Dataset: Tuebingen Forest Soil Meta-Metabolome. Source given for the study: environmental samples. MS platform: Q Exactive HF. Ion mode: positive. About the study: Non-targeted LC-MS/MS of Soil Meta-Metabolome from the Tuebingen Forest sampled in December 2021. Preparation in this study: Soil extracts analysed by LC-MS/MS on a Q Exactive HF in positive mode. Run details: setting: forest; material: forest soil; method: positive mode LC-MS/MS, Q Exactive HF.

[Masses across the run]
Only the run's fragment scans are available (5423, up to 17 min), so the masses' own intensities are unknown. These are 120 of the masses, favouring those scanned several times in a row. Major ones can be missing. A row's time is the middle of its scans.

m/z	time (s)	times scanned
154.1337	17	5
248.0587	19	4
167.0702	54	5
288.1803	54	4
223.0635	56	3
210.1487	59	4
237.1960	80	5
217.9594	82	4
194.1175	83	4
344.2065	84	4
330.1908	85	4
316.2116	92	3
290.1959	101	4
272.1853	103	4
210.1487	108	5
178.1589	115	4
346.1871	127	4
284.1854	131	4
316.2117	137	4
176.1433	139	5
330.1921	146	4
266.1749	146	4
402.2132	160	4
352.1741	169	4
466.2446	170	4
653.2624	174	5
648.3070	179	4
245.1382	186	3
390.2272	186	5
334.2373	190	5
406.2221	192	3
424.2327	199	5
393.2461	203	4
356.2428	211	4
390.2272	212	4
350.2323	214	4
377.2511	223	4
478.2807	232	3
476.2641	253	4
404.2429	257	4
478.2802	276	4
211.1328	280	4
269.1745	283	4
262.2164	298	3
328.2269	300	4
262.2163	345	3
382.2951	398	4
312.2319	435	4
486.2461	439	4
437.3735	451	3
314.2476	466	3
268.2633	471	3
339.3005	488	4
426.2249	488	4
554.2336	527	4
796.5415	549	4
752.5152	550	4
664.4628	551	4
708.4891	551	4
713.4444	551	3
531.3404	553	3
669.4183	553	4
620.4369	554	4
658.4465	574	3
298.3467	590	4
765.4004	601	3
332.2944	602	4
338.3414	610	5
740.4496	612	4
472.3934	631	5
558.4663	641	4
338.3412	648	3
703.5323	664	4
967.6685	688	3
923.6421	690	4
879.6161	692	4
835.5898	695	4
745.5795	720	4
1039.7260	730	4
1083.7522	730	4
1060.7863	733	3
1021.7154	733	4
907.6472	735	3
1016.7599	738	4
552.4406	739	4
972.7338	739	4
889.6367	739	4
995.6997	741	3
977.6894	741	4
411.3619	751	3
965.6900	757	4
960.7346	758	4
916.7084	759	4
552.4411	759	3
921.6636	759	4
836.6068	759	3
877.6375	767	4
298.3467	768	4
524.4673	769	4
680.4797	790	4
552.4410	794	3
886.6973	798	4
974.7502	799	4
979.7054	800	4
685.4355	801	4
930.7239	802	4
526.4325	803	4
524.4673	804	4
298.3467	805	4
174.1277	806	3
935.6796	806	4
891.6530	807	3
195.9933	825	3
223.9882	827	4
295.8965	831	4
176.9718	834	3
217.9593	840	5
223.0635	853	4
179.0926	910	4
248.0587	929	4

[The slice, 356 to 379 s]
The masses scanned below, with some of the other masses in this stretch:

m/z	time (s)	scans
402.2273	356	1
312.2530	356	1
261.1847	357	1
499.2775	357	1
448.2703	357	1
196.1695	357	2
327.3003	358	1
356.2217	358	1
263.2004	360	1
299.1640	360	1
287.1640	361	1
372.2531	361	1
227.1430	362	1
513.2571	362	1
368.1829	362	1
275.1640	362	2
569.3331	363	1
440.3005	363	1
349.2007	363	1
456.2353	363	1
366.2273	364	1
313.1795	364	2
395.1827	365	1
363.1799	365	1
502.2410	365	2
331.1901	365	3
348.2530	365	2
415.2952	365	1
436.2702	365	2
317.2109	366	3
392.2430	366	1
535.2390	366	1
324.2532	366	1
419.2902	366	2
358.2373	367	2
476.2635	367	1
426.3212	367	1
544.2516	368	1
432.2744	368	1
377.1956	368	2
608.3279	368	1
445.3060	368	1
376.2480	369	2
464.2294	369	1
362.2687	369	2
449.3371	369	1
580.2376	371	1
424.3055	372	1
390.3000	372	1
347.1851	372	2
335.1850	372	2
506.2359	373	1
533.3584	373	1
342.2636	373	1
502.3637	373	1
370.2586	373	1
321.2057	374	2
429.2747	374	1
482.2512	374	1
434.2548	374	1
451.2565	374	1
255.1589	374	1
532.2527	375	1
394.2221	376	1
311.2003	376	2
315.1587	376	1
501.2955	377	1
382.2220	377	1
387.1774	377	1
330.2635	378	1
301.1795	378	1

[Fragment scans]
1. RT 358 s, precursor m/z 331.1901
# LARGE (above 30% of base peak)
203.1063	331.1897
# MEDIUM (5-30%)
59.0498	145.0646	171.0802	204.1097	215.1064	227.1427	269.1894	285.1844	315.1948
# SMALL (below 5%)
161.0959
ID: Tentatively 15-Hydroxy-7-oxodehydroabietic acid, CC(C)(O)c1ccc2c(c1)C(=O)CC1C(C)(C(=O)O)CCCC21C (C20H26O4, [M+H]+).
Peak assignments:
  59.0498 C3H7O+
  145.0646 C10H9O+
  161.0959 C11H13O+
  171.0802 C12H11O+
  203.1063 C13H15O2+
  215.1064 C14H15O2+
  227.1427 C16H19O+
  269.1894 C19H25O+ (CH2O3 lost)
  285.1844 C19H25O2+ (CH2O2 lost)
  331.1897 C20H27O4+ precursor
Candidates for C20H26O4 [M+H]+, with the chance of each:
  15-Hydroxy-7-oxodehydroabietic acid, CC(C)(O)c1ccc2c(c1)C(=O)CC1C(C)(C(=O)O)CCCC21C: 53%
  something else: 47%

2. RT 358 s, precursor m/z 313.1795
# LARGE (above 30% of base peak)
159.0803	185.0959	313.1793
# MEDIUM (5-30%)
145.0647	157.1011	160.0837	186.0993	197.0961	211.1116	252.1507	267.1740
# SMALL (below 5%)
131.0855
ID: Ion formula C20H25O3+; adduct and structure open.
Peak assignments:
  145.0647 C10H9O+
  159.0803 C11H11O+
  185.0959 C13H13O+
  197.0961 C14H13O+
  211.1116 C15H15O+
  267.1740 C19H23O+ (CH2O2 lost)
  313.1793 C20H25O3+ precursor

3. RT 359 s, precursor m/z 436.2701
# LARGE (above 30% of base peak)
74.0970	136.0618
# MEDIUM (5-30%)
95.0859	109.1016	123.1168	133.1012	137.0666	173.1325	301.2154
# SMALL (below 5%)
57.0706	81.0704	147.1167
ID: By mass alone: 109.1016 C8H13+, 95.0859 C7H11+, 74.0970 C4H12N+.

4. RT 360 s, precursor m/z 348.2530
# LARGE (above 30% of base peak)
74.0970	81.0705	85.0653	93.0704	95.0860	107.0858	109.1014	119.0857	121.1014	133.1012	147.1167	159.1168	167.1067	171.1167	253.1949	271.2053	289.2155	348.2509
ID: By mass alone: 119.0857 C9H11+, 109.1014 C8H13+, 107.0858 C8H11+, 95.0860 C7H11+, 93.0704 C7H9+, 85.0653 C5H9O+, 81.0705 C6H9+.

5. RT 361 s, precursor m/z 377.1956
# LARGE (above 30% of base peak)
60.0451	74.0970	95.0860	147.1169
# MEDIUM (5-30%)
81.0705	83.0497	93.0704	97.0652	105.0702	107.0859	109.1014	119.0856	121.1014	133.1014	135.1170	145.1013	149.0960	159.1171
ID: Ion formula probably C21H29O6+.
Peak assignments:
  81.0705 C6H9+
  83.0497 C5H7O+
  93.0704 C7H9+
  95.0860 C7H11+
  97.0652 C6H9O+
  105.0702 C8H9+
  107.0859 C8H11+
  109.1014 C8H13+
  119.0856 C9H11+
  149.0960 C10H13O+

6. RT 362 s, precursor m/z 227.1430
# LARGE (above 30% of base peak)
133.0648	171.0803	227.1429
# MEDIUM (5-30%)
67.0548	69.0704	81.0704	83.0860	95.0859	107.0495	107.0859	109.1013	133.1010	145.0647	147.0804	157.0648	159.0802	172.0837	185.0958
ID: Ion formula C16H19O+; adduct and structure open.
Peak assignments:
  67.0548 C5H7+
  69.0704 C5H9+
  81.0704 C6H9+
  83.0860 C6H11+
  95.0859 C7H11+
  107.0495 C7H7O+
  107.0859 C8H11+
  109.1013 C8H13+
  133.0648 C9H9O+ (C7H10 lost)
  145.0647 C10H9O+ (C6H10 lost)
  147.0804 C10H11O+ (C6H8 lost)
  157.0648 C11H9O+ (C5H10 lost)
  159.0802 C11H11O+ (C5H8 lost)
  171.0803 C12H11O+ (C4H8 lost)
  185.0958 C13H13O+ (C3H6 lost)
  227.1429 C16H19O+ precursor

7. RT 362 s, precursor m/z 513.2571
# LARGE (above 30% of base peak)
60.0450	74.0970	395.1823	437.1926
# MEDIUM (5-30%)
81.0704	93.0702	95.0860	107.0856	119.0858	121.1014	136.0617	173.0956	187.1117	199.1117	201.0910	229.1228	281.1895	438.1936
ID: By mass alone: 119.0858 C9H11+, 107.0856 C8H11+, 95.0860 C7H11+, 93.0702 C7H9+, 81.0704 C6H9+.

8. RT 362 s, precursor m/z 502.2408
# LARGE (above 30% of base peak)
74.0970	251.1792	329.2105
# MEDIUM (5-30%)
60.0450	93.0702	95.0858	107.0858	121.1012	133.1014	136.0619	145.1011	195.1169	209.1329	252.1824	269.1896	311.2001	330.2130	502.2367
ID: By mass alone: 107.0858 C8H11+, 95.0858 C7H11+, 93.0702 C7H9+, 74.0970 C4H12N+.

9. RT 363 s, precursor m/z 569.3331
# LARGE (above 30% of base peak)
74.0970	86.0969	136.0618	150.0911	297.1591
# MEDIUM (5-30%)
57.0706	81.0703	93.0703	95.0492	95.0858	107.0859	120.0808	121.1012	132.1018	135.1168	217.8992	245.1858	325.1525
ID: By mass alone: 150.0911 C9H12NO+, 132.1018 C6H14NO2+, 120.0808 C8H10N+, 107.0859 C8H11+, 95.0858 C7H11+, 95.0492 C6H7O+, 93.0703 C7H9+, 86.0969 C5H12N+, 81.0703 C6H9+, 74.0970 C4H12N+.

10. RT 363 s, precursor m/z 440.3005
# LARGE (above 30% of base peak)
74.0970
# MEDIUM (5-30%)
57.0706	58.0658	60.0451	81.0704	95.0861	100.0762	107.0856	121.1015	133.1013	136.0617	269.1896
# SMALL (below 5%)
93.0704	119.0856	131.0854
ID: Ion formula probably C24H42NO6+.
Peak assignments:
  57.0706 C4H9+
  81.0704 C6H9+
  93.0704 C7H9+
  95.0861 C7H11+
  107.0856 C8H11+
  119.0856 C9H11+

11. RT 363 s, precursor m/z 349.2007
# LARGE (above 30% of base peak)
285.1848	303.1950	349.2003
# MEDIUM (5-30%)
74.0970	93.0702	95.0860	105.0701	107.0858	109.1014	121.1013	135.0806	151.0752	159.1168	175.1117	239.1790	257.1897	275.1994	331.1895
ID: Likely formula C20H28O5 ([M+H]+, ion C20H29O5+).
Peak assignments:
  93.0702 C7H9+
  95.0860 C7H11+
  105.0701 C8H9+
  107.0858 C8H11+
  109.1014 C8H13+
  135.0806 C9H11O+
  151.0752 C9H11O2+
  175.1117 C12H15O+
  239.1790 C18H23+
  257.1897 C18H25O+ (C2H4O4 lost)
  285.1848 C19H25O2+ (CH2O2 + H2O lost)
  303.1950 C19H27O3+ (CH2O2 lost)
  349.2003 C20H29O5+ precursor

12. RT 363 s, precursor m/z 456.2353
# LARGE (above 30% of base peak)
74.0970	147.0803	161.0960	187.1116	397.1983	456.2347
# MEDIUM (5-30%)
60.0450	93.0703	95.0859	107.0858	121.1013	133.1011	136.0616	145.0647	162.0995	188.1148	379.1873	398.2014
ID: Ion formula probably C24H35NNaO6+. Another ion of the same compound would help confirm this.
Peak assignments:
  60.0450 C2H6NO+
  74.0970 C4H12N+
  93.0703 C7H9+
  95.0859 C7H11+
  107.0858 C8H11+
  145.0647 C10H9O+
  147.0803 C10H11O+
  161.0960 C11H13O+
  187.1116 C13H15O+
  397.1983 C22H30NaO5+ (C2H5NO lost)
  456.2347 C24H35NNaO6+ precursor

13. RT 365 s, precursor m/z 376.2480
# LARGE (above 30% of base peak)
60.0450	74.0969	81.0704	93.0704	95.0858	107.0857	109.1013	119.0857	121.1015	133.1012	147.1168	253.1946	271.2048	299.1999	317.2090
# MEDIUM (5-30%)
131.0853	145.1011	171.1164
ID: Ion formula C22H34NO4+; adduct and structure open.
Peak assignments:
  60.0450 C2H6NO+
  74.0969 C4H12N+
  81.0704 C6H9+
  93.0704 C7H9+
  95.0858 C7H11+
  107.0857 C8H11+
  109.1013 C8H13+
  119.0857 C9H11+
  253.1946 C19H25+

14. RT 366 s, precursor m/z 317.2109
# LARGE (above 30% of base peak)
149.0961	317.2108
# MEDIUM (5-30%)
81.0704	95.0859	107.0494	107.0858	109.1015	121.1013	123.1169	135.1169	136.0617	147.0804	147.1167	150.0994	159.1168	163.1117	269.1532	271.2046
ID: Ion formula C20H29O3+; adduct and structure open.
Peak assignments:
  81.0704 C6H9+
  95.0859 C7H11+
  107.0494 C7H7O+
  107.0858 C8H11+
  109.1015 C8H13+
  147.0804 C10H11O+
  149.0961 C10H13O+
  163.1117 C11H15O+
  269.1532 C18H21O2+
  317.2108 C20H29O3+ precursor

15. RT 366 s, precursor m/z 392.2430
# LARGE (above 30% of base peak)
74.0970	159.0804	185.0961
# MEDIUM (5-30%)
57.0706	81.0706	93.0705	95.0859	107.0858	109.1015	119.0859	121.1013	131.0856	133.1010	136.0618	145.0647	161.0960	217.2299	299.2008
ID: Ion formula C22H34NO5+; adduct and structure open.
Peak assignments:
  57.0706 C4H9+
  74.0970 C4H12N+
  81.0706 C6H9+
  93.0705 C7H9+
  95.0859 C7H11+
  107.0858 C8H11+
  109.1015 C8H13+
  119.0859 C9H11+
  145.0647 C10H9O+
  159.0804 C11H11O+
  161.0960 C11H13O+
  185.0961 C13H13O+
  299.2008 C20H27O2+ (C2H7NO3 lost)

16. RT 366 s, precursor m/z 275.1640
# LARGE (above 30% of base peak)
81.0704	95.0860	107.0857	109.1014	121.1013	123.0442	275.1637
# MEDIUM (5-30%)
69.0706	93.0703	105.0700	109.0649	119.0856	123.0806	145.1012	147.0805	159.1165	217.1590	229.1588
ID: Ion formula C17H23O3+; adduct and structure open.
Peak assignments:
  69.0706 C5H9+
  81.0704 C6H9+
  93.0703 C7H9+
  95.0860 C7H11+
  105.0700 C8H9+
  107.0857 C8H11+
  109.0649 C7H9O+
  109.1014 C8H13+
  119.0856 C9H11+
  123.0442 C7H7O2+
  123.0806 C8H11O+
  147.0805 C10H11O+
  217.1590 C15H21O+ (C2H2O2 lost)
  229.1588 C16H21O+ (CH2O2 lost)
  275.1637 C17H23O3+ precursor

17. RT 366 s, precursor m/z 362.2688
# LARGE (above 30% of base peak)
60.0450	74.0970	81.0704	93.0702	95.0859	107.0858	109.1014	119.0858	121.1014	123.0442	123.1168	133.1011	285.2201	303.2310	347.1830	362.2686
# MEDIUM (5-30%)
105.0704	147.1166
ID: Ion formula C22H36NO3+; adduct and structure open.
Peak assignments:
  60.0450 C2H6NO+
  74.0970 C4H12N+
  81.0704 C6H9+
  93.0702 C7H9+
  95.0859 C7H11+
  105.0704 C8H9+
  107.0858 C8H11+
  109.1014 C8H13+
  119.0858 C9H11+
  123.0442 C7H7O2+
  362.2686 C22H36NO3+ precursor

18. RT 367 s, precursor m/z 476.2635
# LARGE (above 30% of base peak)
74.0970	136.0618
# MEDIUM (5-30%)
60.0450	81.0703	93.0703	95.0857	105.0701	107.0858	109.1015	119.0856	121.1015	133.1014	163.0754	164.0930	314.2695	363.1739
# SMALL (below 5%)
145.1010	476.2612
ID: By mass alone: 164.0930 C7H10N5+, 119.0856 C9H11+, 109.1015 C8H13+, 107.0858 C8H11+, 105.0701 C8H9+, 95.0857 C7H11+, 93.0703 C7H9+, 81.0703 C6H9+, 74.0970 C4H12N+.

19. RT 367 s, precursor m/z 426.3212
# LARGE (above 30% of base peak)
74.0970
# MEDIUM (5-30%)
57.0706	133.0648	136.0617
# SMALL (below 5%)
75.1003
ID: Ion formula C24H44NO5+; adduct and structure open.
Peak assignments:
  57.0706 C4H9+
  133.0648 C9H9O+

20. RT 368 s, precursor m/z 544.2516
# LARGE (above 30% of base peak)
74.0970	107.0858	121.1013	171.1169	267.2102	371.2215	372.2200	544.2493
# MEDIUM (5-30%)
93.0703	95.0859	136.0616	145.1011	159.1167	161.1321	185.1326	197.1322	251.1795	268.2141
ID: By mass alone: 107.0858 C8H11+, 95.0859 C7H11+, 93.0703 C7H9+, 74.0970 C4H12N+.

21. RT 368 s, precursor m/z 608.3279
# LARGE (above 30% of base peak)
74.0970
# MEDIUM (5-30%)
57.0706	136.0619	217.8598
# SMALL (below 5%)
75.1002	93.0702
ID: By mass alone: 74.0970 C4H12N+.

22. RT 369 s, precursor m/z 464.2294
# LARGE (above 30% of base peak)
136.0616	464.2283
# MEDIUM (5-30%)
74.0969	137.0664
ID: By mass alone: 74.0969 C4H12N+.

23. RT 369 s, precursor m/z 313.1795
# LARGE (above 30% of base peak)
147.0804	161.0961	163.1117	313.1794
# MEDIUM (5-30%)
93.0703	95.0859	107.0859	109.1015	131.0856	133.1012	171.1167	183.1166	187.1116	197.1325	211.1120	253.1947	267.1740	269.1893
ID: Ion formula C20H25O3+; adduct and structure open.
Peak assignments:
  93.0703 C7H9+
  95.0859 C7H11+
  107.0859 C8H11+
  109.1015 C8H13+
  147.0804 C10H11O+
  161.0961 C11H13O+
  163.1117 C11H15O+
  183.1166 C14H15+
  187.1116 C13H15O+
  197.1325 C15H17+
  211.1120 C15H15O+
  267.1740 C19H23O+ (CH2O2 lost)
  313.1794 C20H25O3+ precursor

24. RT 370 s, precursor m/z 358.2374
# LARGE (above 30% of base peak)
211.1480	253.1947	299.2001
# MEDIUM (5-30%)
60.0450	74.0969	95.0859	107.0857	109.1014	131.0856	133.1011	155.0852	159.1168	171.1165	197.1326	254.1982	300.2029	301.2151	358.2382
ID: Level 3: related to the [M+CH3CN+H]+ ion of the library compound, C=CC1(C)C=C2C(O)CC3C(C)(C(=O)O)CCCC3(C)C2CC1, with -H2 (-2.0157 Da). Ion C22H32NO3+, neutral C20H28O3. Treat the relationship as a lead only.
Peak assignments:
  95.0859 C7H11+
  107.0857 C8H11+
  109.1014 C8H13+
  155.0852 C12H11+
  197.1326 C15H17+
  211.1480 C16H19+
  253.1947 C19H25+
  299.2001 C20H27O2+ (C2H5NO lost)
  358.2382 C22H32NO3+ precursor

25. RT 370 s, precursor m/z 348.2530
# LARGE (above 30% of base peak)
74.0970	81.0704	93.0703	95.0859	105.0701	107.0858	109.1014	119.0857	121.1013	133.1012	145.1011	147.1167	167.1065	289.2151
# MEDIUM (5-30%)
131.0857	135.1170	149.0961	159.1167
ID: Ion formula C21H34NO3+; adduct and structure open.
Peak assignments:
  81.0704 C6H9+
  93.0703 C7H9+
  95.0859 C7H11+
  105.0701 C8H9+
  107.0858 C8H11+
  109.1014 C8H13+
  119.0857 C9H11+
  149.0961 C10H13O+
  167.1065 C10H15O2+

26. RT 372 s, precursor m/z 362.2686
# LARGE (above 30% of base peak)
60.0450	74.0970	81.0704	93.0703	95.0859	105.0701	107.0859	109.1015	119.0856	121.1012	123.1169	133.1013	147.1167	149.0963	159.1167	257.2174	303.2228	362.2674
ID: Ion formula C22H36NO3+; adduct and structure open.
Peak assignments:
  81.0704 C6H9+
  93.0703 C7H9+
  95.0859 C7H11+
  105.0701 C8H9+
  107.0859 C8H11+
  109.1015 C8H13+
  119.0856 C9H11+
  149.0963 C10H13O+
  362.2674 C22H36NO3+ precursor

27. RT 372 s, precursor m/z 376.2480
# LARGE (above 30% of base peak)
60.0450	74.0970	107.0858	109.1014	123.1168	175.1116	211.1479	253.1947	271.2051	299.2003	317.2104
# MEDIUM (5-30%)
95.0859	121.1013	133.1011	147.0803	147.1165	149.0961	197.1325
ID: Ion formula C22H34NO4+; adduct and structure open. Likely class: Prenol lipids.
Peak assignments:
  60.0450 C2H6NO+
  74.0970 C4H12N+
  95.0859 C7H11+
  107.0858 C8H11+
  109.1014 C8H13+
  147.0803 C10H11O+
  149.0961 C10H13O+
  175.1116 C12H15O+
  197.1325 C15H17+
  211.1479 C16H19+
  253.1947 C19H25+
  271.2051 C19H27O+
  299.2003 C20H27O2+ (C2H7NO2 lost)

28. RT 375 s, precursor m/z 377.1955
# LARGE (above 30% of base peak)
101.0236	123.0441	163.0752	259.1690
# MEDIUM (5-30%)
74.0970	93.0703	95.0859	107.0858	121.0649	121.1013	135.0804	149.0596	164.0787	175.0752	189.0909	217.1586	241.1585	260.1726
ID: Likely formula C21H28O6 ([M+H]+, ion C21H29O6+).
Peak assignments:
  93.0703 C7H9+
  95.0859 C7H11+
  101.0236 C4H5O3+
  107.0858 C8H11+
  121.0649 C8H9O+
  123.0441 C7H7O2+
  135.0804 C9H11O+
  149.0596 C9H9O2+
  163.0752 C10H11O2+
  175.0752 C11H11O2+
  189.0909 C12H13O2+
  217.1586 C15H21O+
  241.1585 C17H21O+
  259.1690 C17H23O2+
Candidates for C21H28O6 [M+H]+, with the chance of each:
  CC1(COC(=O)CCC(=O)O)CCCC2(C)C3CCC(=O)C=C3C(=O)CC12: 20%
  something else: 80%

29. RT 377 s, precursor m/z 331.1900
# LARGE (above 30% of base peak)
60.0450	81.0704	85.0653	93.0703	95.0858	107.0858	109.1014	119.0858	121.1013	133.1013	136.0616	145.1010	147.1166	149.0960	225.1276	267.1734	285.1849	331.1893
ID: Ion formula C20H27O4+; adduct and structure open.
Peak assignments:
  81.0704 C6H9+
  85.0653 C5H9O+
  93.0703 C7H9+
  95.0858 C7H11+
  107.0858 C8H11+
  109.1014 C8H13+
  119.0858 C9H11+
  149.0960 C10H13O+
  225.1276 C16H17O+
  285.1849 C19H25O2+ (CH2O2 lost)
  331.1893 C20H27O4+ precursor

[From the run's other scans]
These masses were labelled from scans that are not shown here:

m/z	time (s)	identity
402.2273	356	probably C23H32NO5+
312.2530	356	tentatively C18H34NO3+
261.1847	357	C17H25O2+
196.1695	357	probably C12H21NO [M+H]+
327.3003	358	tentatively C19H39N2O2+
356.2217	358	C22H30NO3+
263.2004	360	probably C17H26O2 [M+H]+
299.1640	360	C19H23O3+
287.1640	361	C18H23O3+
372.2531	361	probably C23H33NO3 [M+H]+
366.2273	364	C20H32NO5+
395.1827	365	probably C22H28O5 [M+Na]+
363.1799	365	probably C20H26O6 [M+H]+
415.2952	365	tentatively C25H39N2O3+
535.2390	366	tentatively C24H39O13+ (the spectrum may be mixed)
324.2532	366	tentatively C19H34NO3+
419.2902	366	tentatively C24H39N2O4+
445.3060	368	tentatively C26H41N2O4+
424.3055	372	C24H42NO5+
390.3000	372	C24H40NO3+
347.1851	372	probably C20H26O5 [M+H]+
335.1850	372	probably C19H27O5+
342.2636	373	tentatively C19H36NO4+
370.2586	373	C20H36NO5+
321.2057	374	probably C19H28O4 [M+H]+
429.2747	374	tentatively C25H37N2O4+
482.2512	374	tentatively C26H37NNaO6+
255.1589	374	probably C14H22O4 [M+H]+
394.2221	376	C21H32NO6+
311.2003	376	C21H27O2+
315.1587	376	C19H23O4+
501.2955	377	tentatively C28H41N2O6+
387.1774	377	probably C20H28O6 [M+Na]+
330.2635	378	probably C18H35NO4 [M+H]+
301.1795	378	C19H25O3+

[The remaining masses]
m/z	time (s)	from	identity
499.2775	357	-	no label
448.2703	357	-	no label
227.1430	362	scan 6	C16H19O+
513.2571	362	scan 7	no label
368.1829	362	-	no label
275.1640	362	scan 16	C17H23O3+
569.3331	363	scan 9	no label
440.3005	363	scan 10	tentatively C24H42NO6+
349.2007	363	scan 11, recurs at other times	probably C20H28O5 [M+H]+ (perhaps background, or a peak's tail)
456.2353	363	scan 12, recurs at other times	tentatively C24H35NNaO6+ (perhaps background, or a peak's tail)
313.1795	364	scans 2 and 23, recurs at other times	C20H25O3+ (perhaps background, or a peak's tail)
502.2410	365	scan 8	no label
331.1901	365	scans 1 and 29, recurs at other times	tentatively 15-Hydroxy-7-oxodehydroabietic acid, C20H26O4 [M+H]+ (perhaps background, or a peak's tail)
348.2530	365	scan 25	C21H34NO3+
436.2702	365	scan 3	no label
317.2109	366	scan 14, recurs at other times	C20H29O3+ (perhaps background, or a peak's tail)
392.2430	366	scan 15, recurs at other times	C22H34NO5+ (perhaps background, or a peak's tail)
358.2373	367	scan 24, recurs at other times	probably C20H28O3 [M+CH3CN+H]+ (perhaps background, or a peak's tail)
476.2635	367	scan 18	no label
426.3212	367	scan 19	C24H44NO5+
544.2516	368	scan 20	no label
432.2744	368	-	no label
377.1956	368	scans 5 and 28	probably C21H28O6 [M+H]+
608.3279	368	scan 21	no label
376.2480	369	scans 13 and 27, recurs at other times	C22H34NO4+ (perhaps background, or a peak's tail)
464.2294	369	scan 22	no label
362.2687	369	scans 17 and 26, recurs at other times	C22H36NO3+ (perhaps background, or a peak's tail)
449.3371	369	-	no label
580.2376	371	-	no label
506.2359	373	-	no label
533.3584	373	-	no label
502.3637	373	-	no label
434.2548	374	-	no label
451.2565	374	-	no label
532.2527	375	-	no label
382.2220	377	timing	probably [M+NH4]+ of the molecule that gives 387.1774 (C20H28O6)

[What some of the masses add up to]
- At 377 s, 2 masses probably come from one molecule, C20H28O6: 387.1774 [M+Na]+ and 382.2220 [M+NH4]+.